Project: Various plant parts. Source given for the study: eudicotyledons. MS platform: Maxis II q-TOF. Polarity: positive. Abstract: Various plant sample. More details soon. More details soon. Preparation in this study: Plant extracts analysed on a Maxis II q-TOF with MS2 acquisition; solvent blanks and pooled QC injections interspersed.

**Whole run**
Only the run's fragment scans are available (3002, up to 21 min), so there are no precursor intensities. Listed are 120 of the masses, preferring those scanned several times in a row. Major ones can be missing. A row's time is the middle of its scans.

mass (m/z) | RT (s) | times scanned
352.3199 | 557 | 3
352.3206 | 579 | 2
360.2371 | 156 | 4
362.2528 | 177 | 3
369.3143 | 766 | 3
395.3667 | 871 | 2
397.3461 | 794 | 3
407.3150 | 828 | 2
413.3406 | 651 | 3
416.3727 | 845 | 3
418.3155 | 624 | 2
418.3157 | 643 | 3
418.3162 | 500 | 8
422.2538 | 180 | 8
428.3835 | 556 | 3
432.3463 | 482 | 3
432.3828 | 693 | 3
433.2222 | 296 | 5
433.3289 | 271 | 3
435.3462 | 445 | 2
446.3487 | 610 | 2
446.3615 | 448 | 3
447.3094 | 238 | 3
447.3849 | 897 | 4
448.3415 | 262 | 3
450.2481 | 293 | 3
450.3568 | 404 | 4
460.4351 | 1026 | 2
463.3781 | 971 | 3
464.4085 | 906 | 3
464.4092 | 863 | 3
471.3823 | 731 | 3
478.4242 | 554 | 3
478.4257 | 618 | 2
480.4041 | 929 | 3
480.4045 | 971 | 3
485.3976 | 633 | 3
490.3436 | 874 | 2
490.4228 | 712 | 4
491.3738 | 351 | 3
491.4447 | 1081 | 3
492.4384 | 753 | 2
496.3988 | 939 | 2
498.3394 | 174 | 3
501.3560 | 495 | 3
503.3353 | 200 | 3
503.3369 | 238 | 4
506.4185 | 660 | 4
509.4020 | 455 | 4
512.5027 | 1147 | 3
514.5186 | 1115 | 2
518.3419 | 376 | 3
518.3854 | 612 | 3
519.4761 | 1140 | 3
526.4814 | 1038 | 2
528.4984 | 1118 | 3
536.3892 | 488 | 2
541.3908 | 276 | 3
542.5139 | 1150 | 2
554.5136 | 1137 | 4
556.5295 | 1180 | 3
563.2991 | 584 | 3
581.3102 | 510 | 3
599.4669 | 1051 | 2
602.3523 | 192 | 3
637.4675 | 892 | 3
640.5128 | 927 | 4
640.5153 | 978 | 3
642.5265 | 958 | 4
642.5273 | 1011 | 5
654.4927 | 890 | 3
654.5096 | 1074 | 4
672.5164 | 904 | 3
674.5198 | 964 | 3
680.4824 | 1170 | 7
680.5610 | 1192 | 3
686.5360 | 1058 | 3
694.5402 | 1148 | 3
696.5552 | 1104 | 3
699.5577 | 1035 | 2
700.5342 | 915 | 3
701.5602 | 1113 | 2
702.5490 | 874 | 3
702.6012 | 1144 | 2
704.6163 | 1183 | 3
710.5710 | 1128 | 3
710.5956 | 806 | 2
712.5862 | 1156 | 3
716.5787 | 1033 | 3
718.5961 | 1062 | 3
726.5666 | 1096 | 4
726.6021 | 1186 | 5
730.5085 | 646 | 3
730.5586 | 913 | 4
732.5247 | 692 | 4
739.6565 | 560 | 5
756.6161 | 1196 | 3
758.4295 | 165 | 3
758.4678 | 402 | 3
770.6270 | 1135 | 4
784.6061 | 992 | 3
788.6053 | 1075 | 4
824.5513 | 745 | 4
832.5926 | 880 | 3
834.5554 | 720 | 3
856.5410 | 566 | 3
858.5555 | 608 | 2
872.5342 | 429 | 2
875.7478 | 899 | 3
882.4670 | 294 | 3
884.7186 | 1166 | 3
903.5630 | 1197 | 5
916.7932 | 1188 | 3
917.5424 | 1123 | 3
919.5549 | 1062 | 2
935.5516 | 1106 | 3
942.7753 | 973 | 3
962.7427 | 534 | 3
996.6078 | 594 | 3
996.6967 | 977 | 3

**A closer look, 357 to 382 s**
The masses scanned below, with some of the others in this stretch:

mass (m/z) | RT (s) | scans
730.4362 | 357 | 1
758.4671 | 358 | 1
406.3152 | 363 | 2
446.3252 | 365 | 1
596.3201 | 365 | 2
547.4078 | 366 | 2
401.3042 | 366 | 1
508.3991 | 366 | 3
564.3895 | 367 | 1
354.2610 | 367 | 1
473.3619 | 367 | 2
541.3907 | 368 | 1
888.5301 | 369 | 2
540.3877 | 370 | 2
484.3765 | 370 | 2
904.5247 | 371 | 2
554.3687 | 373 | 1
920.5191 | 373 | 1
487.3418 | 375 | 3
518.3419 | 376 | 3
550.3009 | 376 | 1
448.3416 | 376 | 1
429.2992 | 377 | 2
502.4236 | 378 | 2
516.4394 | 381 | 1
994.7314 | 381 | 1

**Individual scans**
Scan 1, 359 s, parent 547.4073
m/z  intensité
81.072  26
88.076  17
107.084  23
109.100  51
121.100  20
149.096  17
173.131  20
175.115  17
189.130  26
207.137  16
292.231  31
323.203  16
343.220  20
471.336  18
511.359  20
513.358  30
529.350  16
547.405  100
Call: By mass alone: 88.076 C4H10NO+. No formula scored well. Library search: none.

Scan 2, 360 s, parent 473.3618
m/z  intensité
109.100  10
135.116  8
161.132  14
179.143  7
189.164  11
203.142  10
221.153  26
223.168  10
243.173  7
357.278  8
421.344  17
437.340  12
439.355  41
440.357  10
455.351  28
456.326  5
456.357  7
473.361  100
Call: Precursor loses H2O to 455.351, 2 H2O to 437.340. Composition C30H49O4+; not identified further. (p = 1.00)

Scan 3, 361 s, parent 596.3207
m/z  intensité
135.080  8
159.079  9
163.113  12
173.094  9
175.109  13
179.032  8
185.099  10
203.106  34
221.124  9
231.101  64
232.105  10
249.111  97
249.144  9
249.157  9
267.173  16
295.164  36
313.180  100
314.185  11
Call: Tentative composition C32H47NNaO8+. Another ion of the same compound would help confirm this. (p = 0.75)

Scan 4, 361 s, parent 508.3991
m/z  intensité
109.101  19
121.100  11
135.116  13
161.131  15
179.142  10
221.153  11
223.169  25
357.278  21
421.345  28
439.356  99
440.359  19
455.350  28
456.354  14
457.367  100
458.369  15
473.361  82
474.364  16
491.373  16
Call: Precursor loses NH3 to 491.373, H2O + NH3 to 473.361. Likely formula C30H50O5 ([M+NH4]+, ion C30H54NO5+).

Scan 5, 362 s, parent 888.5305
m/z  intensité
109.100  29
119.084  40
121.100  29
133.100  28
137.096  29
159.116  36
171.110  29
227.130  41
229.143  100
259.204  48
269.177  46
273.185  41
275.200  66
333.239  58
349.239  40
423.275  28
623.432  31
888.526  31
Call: No formula scored well. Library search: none.

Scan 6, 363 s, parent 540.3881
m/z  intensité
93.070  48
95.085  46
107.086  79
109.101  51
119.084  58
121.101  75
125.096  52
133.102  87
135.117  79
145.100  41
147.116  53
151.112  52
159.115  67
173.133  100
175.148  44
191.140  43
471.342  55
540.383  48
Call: Likely formula C30H50O7 ([M+NH4]+, ion C30H54NO7+). (p = 0.86)

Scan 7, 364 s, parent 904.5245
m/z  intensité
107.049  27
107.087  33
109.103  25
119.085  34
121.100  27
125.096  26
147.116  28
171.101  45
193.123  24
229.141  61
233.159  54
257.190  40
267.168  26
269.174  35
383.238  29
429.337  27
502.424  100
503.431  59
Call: By mass alone: 107.087 C8H11+. No formula scored well. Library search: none.

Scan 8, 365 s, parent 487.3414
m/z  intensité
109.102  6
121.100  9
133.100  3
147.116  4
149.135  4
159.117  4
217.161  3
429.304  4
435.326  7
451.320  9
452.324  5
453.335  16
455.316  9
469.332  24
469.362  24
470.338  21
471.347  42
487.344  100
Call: Precursor loses H2O to 469.332, CH4O to 455.316, 2 H2O to 451.320. Composition C30H47O5+; not identified further.

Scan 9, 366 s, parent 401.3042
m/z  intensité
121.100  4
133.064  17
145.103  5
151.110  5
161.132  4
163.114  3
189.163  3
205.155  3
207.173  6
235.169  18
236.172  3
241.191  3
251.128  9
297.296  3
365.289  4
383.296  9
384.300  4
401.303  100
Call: Precursor loses H2O to 383.296. Tentative composition C26H41O3+. (p = 0.86)

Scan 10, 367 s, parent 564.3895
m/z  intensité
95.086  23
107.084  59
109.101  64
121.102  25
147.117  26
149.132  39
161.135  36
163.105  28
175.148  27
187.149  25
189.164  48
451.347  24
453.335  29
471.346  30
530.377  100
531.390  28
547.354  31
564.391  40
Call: No formula scored well. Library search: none.

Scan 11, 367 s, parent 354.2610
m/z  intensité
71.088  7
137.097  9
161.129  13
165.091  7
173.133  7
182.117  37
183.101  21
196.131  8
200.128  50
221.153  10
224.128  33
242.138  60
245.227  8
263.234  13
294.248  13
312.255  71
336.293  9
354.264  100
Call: Composition C20H36NO4+; not identified further. (p = 1.00)

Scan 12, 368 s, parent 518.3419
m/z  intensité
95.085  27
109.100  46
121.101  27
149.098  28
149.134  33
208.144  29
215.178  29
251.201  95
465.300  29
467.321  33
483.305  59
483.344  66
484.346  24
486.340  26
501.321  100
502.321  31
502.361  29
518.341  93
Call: Precursor loses H2O + NH3 to 483.305. Tentative composition C30H48NO6+. This scan alone may not settle the call. (p = 0.82).
Possible structures for C30H44O6 [M+NH4]+ (probability):
  11% Ganolucidic acid A, CC(CC(=O)CC(C)C1CC(O)C2(C)C3=C(C(=O)CC12C)C1(C)CCC(=O)C(C)(C)C1CC3)C(=O)O
  89% something else

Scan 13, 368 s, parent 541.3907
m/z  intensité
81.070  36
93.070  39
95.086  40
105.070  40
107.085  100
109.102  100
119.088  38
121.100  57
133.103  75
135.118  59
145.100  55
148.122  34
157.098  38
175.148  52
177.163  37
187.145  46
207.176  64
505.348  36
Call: Tentative composition C34H53O5+. (p = 0.54)

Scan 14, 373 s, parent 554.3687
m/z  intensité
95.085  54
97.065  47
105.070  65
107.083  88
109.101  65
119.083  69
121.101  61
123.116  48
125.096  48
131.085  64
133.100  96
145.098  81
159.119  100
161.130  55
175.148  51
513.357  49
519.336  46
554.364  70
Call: Composition C30H52NO8+; not identified further. (p = 0.99)

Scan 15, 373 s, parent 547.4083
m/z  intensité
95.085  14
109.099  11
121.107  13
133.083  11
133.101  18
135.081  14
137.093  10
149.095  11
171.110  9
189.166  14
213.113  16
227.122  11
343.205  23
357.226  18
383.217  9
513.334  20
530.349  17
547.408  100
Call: Composition C32H55N2O5+; not identified further. Another ion of the same compound would help confirm this. (p = 0.96)

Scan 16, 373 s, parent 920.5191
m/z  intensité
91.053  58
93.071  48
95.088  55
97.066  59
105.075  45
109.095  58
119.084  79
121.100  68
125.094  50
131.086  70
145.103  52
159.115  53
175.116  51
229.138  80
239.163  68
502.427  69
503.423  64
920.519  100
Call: Tentative composition C45H78NO18+. This scan alone may not settle the call. (p = 0.78)

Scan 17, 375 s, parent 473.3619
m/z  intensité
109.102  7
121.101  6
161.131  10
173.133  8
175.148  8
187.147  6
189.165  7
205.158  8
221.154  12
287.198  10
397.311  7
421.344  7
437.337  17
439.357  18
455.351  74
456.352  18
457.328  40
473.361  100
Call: Precursor loses H2O to 455.351, 2 H2O to 437.337. Likely formula C30H48O4 ([M+H]+, ion C30H49O4+). (p = 0.82)

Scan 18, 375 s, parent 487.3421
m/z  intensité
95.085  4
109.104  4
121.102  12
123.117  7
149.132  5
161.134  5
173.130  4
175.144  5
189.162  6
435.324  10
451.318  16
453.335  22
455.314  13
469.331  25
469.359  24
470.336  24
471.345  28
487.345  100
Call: Precursor loses H2O to 469.331, CH4O to 455.314, 2 H2O to 451.318. Tentative composition C30H47O5+. (p = 0.81)

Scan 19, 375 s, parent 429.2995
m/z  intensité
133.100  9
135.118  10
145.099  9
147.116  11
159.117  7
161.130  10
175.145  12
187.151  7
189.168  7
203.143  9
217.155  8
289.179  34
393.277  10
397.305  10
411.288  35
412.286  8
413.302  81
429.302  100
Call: Precursor loses H2O to 411.288, 2 H2O to 393.277. Tentative composition C27H41O4+. This scan alone may not settle the call. (p = 0.82)

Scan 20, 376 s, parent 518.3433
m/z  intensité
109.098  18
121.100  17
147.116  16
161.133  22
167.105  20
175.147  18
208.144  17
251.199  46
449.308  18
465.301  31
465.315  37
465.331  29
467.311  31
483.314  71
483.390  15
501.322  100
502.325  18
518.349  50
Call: Composition C30H48NO6+; not identified further. This scan alone may not settle the call. (p = 0.91)

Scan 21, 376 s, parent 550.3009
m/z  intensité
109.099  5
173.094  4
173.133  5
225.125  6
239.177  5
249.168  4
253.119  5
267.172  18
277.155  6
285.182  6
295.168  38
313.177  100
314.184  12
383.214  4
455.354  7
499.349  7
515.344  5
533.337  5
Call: Tentative composition C29H44NO9+. (p = 0.54).
Possible structures for C29H40O9 [M+NH4]+ (probability):
  17% CC=C(C)C(=O)OC1C(C)=CC23OC2(CC(C)C3OC(C)=O)C(=O)C(C)C(OC(C)=O)C2C(C1O)C2(C)C
  4% CC=C(C)C(=O)OC1C(O)C(C)=CC23OC2(CC(C)C3OC(C)=O)C(=O)C(C)C(OC(C)=O)C2C1C2(C)C
  79% something else

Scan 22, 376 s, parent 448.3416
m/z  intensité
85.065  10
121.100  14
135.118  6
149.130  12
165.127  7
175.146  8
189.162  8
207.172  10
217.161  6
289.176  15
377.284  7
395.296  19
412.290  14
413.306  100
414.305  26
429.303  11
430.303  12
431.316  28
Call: Likely formula C27H42O4 ([M+NH4]+, ion C27H46NO4+). (p = 0.92)

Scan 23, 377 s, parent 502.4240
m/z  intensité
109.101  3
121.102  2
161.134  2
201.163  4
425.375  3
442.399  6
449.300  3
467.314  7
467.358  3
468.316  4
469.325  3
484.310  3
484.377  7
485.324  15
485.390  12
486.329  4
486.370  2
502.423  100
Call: Precursor loses C2H4O2 to 442.399. Tentative composition C32H56NO3+. Another ion of the same compound would help confirm this.

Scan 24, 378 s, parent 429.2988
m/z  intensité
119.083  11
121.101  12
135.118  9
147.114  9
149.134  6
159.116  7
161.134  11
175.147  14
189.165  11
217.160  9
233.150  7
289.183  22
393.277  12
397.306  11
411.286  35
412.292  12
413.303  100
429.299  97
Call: Precursor loses H2O to 411.286, 2 H2O to 393.277. Tentative composition C27H41O4+. This scan alone may not settle the call.

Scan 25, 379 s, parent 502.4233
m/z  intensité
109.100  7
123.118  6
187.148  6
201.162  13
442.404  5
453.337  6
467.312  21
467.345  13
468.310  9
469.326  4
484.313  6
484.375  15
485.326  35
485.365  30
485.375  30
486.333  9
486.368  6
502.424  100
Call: Precursor loses C2H4O2 to 442.404. Tentative composition C32H56NO3+. Another ion of the same compound would help confirm this. Much of the strong signal is not assigned to this ion.

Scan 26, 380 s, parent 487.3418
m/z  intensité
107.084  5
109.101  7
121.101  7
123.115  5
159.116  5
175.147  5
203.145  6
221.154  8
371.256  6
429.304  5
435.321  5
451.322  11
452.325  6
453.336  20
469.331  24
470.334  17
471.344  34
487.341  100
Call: Precursor loses H2O to 469.331, 2 H2O to 451.322. Composition C30H47O5+; not identified further. (p = 0.97)

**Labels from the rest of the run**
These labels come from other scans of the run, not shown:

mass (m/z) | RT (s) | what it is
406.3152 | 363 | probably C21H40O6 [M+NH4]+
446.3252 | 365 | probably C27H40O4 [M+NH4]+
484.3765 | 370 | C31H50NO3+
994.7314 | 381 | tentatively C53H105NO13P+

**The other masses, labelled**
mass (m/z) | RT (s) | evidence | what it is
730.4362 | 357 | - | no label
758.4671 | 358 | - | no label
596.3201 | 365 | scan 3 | tentatively C32H47NNaO8+
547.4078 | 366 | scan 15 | probably C32H55N2O5+
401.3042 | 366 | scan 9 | tentatively C26H41O3+
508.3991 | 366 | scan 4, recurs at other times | probably C30H50O5 [M+NH4]+ (perhaps background, or a peak's tail)
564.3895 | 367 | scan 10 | no label
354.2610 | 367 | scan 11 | C20H36NO4+
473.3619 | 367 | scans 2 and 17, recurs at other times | probably C30H48O4 [M+H]+ (perhaps background, or a peak's tail)
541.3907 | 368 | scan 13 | tentatively C34H53O5+
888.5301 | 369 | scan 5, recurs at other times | no label (perhaps background, or a peak's tail)
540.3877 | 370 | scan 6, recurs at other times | probably C30H50O7 [M+NH4]+ (perhaps background, or a peak's tail)
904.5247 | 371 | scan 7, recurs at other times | no label (perhaps background, or a peak's tail)
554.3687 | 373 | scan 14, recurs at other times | C30H52NO8+ (perhaps background, or a peak's tail)
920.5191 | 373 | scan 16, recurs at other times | tentatively C45H78NO18+ (perhaps background, or a peak's tail)
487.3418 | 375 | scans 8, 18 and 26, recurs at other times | probably C30H47O5+ (perhaps background, or a peak's tail)
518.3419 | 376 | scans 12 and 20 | tentatively C30H48NO6+
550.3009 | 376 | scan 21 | tentatively C29H44NO9+
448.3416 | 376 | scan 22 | probably C27H42O4 [M+NH4]+
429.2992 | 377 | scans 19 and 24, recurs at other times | tentatively C27H41O4+ (perhaps background, or a peak's tail)
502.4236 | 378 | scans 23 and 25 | tentatively C32H56NO3+
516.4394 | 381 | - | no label